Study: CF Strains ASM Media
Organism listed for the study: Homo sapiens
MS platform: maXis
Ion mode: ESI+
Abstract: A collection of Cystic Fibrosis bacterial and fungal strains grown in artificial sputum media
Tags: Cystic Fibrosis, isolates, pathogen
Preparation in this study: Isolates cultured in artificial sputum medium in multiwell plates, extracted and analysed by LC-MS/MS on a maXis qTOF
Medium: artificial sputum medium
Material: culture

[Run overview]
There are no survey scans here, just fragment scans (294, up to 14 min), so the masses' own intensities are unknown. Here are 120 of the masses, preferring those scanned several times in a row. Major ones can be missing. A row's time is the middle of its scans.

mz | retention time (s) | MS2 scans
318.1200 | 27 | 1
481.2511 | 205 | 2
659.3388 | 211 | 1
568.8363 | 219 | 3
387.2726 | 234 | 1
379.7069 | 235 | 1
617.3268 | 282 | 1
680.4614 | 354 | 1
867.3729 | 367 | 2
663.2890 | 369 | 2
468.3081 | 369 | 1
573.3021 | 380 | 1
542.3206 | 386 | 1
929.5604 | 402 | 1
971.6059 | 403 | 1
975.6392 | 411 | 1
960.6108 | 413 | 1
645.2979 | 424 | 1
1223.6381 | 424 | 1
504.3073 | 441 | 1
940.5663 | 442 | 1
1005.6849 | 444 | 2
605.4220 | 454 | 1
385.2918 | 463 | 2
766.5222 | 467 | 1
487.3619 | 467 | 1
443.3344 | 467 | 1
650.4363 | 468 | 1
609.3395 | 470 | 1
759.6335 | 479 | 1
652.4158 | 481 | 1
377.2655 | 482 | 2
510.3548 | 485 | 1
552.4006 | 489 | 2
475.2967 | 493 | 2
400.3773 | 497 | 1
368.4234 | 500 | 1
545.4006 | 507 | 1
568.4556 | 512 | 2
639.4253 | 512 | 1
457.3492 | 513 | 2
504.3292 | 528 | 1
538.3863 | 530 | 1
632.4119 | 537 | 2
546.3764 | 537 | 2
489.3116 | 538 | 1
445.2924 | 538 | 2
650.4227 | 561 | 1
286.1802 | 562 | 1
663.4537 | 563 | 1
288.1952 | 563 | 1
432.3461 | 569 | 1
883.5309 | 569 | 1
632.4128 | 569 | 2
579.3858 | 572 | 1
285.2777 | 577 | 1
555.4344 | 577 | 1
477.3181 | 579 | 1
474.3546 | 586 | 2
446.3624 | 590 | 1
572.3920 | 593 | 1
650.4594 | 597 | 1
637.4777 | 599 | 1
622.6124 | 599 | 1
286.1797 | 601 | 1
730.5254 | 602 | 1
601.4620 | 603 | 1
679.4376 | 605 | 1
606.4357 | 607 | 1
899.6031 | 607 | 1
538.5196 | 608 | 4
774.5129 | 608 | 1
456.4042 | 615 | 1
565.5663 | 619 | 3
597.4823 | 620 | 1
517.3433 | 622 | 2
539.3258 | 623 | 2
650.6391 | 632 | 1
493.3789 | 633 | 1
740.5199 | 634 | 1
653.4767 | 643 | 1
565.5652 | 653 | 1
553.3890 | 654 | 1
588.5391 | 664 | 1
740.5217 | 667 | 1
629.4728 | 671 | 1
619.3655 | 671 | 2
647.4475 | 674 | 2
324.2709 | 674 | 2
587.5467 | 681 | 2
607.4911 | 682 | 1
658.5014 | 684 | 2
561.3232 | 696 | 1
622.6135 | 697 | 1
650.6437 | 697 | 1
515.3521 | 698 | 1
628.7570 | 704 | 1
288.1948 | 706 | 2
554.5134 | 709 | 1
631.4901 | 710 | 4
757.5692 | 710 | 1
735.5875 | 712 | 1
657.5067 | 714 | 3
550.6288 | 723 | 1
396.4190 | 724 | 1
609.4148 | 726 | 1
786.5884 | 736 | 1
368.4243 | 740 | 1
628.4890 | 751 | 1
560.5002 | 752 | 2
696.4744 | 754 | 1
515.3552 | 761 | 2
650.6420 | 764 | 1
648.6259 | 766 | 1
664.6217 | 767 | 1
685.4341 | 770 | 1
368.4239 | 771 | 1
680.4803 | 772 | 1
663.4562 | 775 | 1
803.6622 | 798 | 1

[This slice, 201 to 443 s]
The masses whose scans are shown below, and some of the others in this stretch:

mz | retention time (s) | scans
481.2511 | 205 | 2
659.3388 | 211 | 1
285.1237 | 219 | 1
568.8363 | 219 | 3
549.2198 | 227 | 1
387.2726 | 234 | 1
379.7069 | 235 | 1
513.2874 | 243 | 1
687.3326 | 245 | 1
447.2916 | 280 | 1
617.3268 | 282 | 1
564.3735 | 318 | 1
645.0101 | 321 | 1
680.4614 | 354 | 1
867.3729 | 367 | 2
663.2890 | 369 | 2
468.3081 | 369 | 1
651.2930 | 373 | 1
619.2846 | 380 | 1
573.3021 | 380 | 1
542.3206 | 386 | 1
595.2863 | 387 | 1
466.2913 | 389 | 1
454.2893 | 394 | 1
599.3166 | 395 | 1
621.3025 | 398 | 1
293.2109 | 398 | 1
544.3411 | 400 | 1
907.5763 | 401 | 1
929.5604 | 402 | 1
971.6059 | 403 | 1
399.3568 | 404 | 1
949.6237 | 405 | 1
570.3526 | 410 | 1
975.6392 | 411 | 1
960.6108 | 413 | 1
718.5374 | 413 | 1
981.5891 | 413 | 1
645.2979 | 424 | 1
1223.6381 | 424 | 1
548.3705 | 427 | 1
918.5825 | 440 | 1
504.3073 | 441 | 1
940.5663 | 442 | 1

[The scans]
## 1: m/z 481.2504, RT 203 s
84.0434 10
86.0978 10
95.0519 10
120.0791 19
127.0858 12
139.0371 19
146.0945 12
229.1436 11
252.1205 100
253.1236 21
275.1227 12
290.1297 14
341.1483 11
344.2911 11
Low-mass fragments fit 86.0978 C5H12N+.

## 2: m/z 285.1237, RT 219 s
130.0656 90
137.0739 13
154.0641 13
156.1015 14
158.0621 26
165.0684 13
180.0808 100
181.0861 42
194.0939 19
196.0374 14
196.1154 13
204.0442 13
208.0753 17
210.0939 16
Ion C16H17N2O3+, likely [M+H]+ of C16H16N2O3; structure open. (p = 0.83).
Assigned peaks: 130.0656 = C9H8N+ | 154.0641 = C11H8N+ | 180.0808 = C13H10N+ | 208.0753 = C14H10NO+ (C2H7NO2 lost)

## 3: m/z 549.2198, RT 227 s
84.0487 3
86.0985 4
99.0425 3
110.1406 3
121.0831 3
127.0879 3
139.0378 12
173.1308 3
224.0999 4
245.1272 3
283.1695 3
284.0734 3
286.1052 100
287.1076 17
Ion formula probably C28H34N2NaO8+. This ion alone may not settle the call. (p = 0.50)

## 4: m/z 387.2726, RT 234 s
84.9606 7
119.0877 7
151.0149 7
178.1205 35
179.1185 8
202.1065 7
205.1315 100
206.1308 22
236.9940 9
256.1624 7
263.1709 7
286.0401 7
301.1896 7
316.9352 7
The ion is C20H36N4NaO2+. A better scan would help confirm this. (p = 0.95).
Assigned peaks: 178.1205 = C9H17NNaO+ | 179.1185 = C10H15N2O+ | 205.1315 = C10H18N2NaO+ | 263.1709 = C13H24N2NaO2+ | 301.1896 = C16H26N2NaO2+ (C4H10N2 lost)

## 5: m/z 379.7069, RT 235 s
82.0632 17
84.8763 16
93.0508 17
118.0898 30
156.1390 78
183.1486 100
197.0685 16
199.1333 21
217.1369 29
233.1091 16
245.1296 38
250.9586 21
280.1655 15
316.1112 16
Not annotated.

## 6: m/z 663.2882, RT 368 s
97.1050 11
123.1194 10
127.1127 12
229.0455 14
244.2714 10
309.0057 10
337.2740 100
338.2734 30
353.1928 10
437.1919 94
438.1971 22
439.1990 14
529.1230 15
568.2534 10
Low-mass fragments fit 127.1127 C8H15O+.

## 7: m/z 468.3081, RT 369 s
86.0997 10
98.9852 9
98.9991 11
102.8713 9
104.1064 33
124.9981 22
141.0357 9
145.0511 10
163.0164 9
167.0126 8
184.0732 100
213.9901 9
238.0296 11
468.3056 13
Lipid: LPC 14:0 (C22H46NO7P, [M+H]+).
Assigned peaks: 98.9852 = H4O4P+ | 104.1064 = C5H14NO+ | 163.0164 = C5H8O4P+ | 184.0732 = C5H15NO4P+ | 468.3056 = C22H47NO7P+ precursor

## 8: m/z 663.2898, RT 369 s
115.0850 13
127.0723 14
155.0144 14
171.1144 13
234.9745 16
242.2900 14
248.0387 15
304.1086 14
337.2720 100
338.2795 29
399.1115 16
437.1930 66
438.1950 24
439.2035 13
No confident match or formula.

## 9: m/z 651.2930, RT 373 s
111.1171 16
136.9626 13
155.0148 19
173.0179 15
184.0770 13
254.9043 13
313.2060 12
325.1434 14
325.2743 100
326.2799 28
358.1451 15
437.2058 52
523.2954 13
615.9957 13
Low-mass fragments fit 111.1171 C8H15+.

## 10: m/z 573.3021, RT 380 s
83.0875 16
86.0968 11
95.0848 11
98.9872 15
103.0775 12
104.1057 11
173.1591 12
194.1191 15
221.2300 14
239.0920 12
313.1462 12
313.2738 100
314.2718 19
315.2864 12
Low-mass fragments fit 104.1057 C5H14NO+, 86.0968 C5H12N+.

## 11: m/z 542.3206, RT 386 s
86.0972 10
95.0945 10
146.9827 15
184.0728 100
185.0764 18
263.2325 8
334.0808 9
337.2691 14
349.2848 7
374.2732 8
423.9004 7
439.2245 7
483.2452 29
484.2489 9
Tentatively the lipid LPC 20:5 (C28H48NO7P, [M+H]+). (p = 0.58).
Assigned peaks: 86.0972 = C5H12N+ | 184.0728 = C5H15NO4P+ | 349.2848 = C19H42O3P+ | 439.2245 = C23H36O6P+

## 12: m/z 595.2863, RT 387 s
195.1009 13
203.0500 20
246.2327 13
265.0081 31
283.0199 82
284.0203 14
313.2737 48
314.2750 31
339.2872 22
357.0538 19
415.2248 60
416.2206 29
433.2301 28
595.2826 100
Tentatively the lipid LPI 16:0 (C25H49O12P, [M+Na]+). (p = 0.51).
Assigned peaks: 265.0081 = C6H11NaO8P+ | 313.2737 = C19H37O3+ | 357.0538 = C9H19NaO11P+ | 415.2248 = C19H37NaO6P+ | 595.2826 = C25H49NaO12P+ precursor

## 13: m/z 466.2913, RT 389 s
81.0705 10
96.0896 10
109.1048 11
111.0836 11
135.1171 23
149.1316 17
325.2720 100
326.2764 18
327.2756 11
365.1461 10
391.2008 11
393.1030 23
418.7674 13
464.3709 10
Ion formula probably C22H45NO7P+. (p = 0.81).
Assigned peaks: 81.0705 = C6H9+ | 135.1171 = C10H15+ | 149.1316 = C11H17+ | 325.2720 = C20H37O3+

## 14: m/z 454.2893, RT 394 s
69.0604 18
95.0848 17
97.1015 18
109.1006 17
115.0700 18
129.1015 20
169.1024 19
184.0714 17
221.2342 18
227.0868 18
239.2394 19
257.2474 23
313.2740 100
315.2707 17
The ion is C21H45NO7P+. (p = 0.93). Likely class: Glycerophospholipids. A better scan would help confirm this.
Assigned peaks: 95.0848 = C7H11+ | 97.1015 = C7H13+ | 109.1006 = C8H13+ | 169.1024 = C13H13+ | 257.2474 = C16H33O2+ | 313.2740 = C19H37O3+

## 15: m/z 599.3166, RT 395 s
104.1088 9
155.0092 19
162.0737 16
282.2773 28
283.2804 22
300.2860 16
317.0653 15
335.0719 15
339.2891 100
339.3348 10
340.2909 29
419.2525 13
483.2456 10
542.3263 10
Tentatively the lipid LPI 18:1 (C27H51O12P, [M+H]+). A better scan would help confirm this. (p = 0.70).
Assigned peaks: 155.0092 = C3H8O5P+ | 335.0719 = C9H20O11P+ | 339.2891 = C21H39O3+ | 419.2525 = C21H40O6P+

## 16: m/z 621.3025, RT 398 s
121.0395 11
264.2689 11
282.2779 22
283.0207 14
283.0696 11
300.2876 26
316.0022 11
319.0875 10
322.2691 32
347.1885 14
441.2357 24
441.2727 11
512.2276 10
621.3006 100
Elutes with scan 15, and the two masses fit one molecule, C27H51O12P, as [M+H]+ there and [M+Na]+ here. So this ion is probably C27H51NaO12P+.

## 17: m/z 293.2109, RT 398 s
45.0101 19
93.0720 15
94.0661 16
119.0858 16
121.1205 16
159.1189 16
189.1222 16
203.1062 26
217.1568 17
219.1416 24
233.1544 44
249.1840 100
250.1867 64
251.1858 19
Ion formula probably C18H29O3+. Much of the strong signal is not assigned to this ion.

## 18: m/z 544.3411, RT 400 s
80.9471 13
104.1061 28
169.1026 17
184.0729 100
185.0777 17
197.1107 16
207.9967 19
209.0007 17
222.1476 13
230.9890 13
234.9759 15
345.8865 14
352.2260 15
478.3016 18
Ion formula probably C28H51NO7P+. (p = 0.84).
Assigned peaks: 104.1061 = C5H14NO+ | 169.1026 = C13H13+ | 184.0729 = C5H15NO4P+ | 209.0007 = C9H6O4P+ | 222.1476 = C13H20NO2+ | 352.2260 = C16H35NO5P+

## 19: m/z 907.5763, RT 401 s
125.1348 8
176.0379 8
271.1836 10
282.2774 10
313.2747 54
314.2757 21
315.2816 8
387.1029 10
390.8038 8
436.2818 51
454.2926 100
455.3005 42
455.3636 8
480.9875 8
The ion is C42H89N2O14P2+. (p = 1.00). Likely class: Glycerophospholipids.
Assigned peaks: 282.2774 = C18H36NO+

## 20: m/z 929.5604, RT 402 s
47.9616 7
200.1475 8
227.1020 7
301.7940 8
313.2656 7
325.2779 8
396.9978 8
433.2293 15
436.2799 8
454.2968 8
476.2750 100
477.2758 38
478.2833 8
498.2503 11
Ion formula probably C42H88N2NaO14P2+. This ion alone may not settle the call. (p = 0.78)

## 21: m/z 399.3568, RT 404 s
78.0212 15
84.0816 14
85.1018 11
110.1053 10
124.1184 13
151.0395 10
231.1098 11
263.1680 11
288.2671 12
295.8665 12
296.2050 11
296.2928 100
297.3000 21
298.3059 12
[M+H]+ of C23H46N2O3; probably pendecamaine, CCCCCCCCCCCCCCCC(=O)NCCC[N+](C)(C)CC(=O)[O-] or a near isomer. A better scan would help confirm this. (p = 0.76).
Assigned peaks: 84.0816 = C5H10N+ | 85.1018 = C6H13+ | 288.2671 = C20H34N+ | 296.2928 = C19H38NO+

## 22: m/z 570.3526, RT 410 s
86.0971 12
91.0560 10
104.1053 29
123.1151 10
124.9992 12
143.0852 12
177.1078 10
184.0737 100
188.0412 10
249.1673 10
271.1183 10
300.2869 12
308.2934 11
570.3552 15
Ion formula probably C30H53NO7P+. (p = 0.63).
Assigned peaks: 86.0971 = C5H12N+ | 124.9992 = C2H6O4P+ | 143.0852 = C11H11+ | 184.0737 = C5H15NO4P+ | 308.2934 = C20H38NO+ | 570.3552 = C30H53NO7P+ precursor

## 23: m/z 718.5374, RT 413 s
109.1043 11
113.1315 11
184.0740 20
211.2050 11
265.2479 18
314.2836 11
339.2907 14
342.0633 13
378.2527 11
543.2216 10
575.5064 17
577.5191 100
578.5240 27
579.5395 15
The ion is C39H77NO8P+. (p = 0.99).
Assigned peaks: 113.1315 = C8H17+ | 184.0740 = C5H15NO4P+ | 211.2050 = C14H27O+ | 314.2836 = C22H36N+ | 339.2907 = C21H39O3+ | 575.5064 = C37H67O4+ | 577.5191 = C37H69O4+ | 579.5395 = C37H71O4+

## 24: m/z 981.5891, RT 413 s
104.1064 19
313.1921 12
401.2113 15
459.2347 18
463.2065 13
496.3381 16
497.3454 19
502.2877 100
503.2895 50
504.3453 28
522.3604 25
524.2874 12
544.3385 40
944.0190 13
Tentatively the lipid LPE 18:1 (C23H46NO7P, [2M+Na]+). This ion alone may not settle the call. (p = 0.56).
Assigned peaks: 104.1064 = C5H14NO+

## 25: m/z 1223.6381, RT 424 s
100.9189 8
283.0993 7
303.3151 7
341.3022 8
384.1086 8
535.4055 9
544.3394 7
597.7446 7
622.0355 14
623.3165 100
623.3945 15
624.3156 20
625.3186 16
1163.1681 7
Ion formula probably C54H106NaO24P2+. This ion alone may not settle the call. Much of the strong signal is not assigned to this ion.

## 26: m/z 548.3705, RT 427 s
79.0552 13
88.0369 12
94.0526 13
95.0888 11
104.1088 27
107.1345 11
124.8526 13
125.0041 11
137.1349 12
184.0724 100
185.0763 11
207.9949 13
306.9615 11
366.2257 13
Likely the lipid LPC 20:2 (C28H54NO7P, [M+H]+).

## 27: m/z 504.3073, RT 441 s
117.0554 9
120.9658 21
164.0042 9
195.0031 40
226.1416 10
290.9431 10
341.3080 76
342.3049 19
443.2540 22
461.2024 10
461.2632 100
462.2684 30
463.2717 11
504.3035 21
The ion is C23H48NNaO7P+. (p = 0.97).
Assigned peaks: 117.0554 = C5H9O3+ | 195.0031 = C3H9NaO6P+ | 226.1416 = C10H21NNaO3+ | 341.3080 = C21H41O3+ | 443.2540 = C21H41NaO6P+ (C2H7NO lost) | 461.2632 = C21H43NaO7P+ (C2H5N lost) | 504.3035 = C23H48NNaO7P+ precursor

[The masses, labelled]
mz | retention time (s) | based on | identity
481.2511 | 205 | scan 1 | unknown
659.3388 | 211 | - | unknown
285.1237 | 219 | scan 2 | probably C16H16N2O3 [M+H]+
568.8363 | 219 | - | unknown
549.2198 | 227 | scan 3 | tentatively C28H34N2NaO8+
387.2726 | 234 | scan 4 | probably C20H36N4NaO2+
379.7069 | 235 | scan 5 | unknown
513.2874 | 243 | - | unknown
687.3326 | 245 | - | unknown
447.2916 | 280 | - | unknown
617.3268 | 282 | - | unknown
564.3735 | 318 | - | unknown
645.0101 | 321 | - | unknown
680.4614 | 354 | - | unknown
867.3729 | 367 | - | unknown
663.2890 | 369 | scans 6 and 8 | unknown
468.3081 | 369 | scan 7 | LPC 14:0, C22H46NO7P [M+H]+
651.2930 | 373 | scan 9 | unknown
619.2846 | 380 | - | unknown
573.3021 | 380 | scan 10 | unknown
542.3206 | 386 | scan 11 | tentatively LPC 20:5, C28H48NO7P [M+H]+
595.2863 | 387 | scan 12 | tentatively LPI 16:0, C25H49O12P [M+Na]+
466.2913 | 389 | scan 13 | tentatively C22H45NO7P+
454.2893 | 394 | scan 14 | probably C21H45NO7P+
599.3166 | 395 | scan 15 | tentatively LPI 18:1, C27H51O12P [M+H]+
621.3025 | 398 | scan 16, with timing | probably [M+Na]+ of the molecule that gives 599.3166 (tentatively LPI 18:1)
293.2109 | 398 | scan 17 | tentatively C18H29O3+ (the spectrum may be mixed)
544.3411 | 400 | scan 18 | tentatively C28H51NO7P+
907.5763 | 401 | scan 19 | C42H89N2O14P2+
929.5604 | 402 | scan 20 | tentatively C42H88N2NaO14P2+
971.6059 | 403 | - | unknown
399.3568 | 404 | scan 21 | likely pendecamaine or an isomer, C23H46N2O3 [M+H]+, usually a lab contaminant
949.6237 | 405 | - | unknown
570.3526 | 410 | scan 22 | tentatively C30H53NO7P+
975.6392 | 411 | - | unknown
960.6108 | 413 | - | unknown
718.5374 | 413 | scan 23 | C39H77NO8P+
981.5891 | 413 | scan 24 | tentatively LPE 18:1, C23H46NO7P [2M+Na]+
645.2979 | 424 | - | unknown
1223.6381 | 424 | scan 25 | tentatively C54H106NaO24P2+ (the spectrum may be mixed)
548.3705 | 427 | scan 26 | likely LPC 20:2, C28H54NO7P [M+H]+
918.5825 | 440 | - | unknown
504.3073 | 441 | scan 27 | C23H48NNaO7P+
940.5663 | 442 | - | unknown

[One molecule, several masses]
- At 395 s, 2 masses probably come from one molecule, tentatively LPI 18:1 (C27H51O12P): 599.3166 [M+H]+ and 621.3025 [M+Na]+.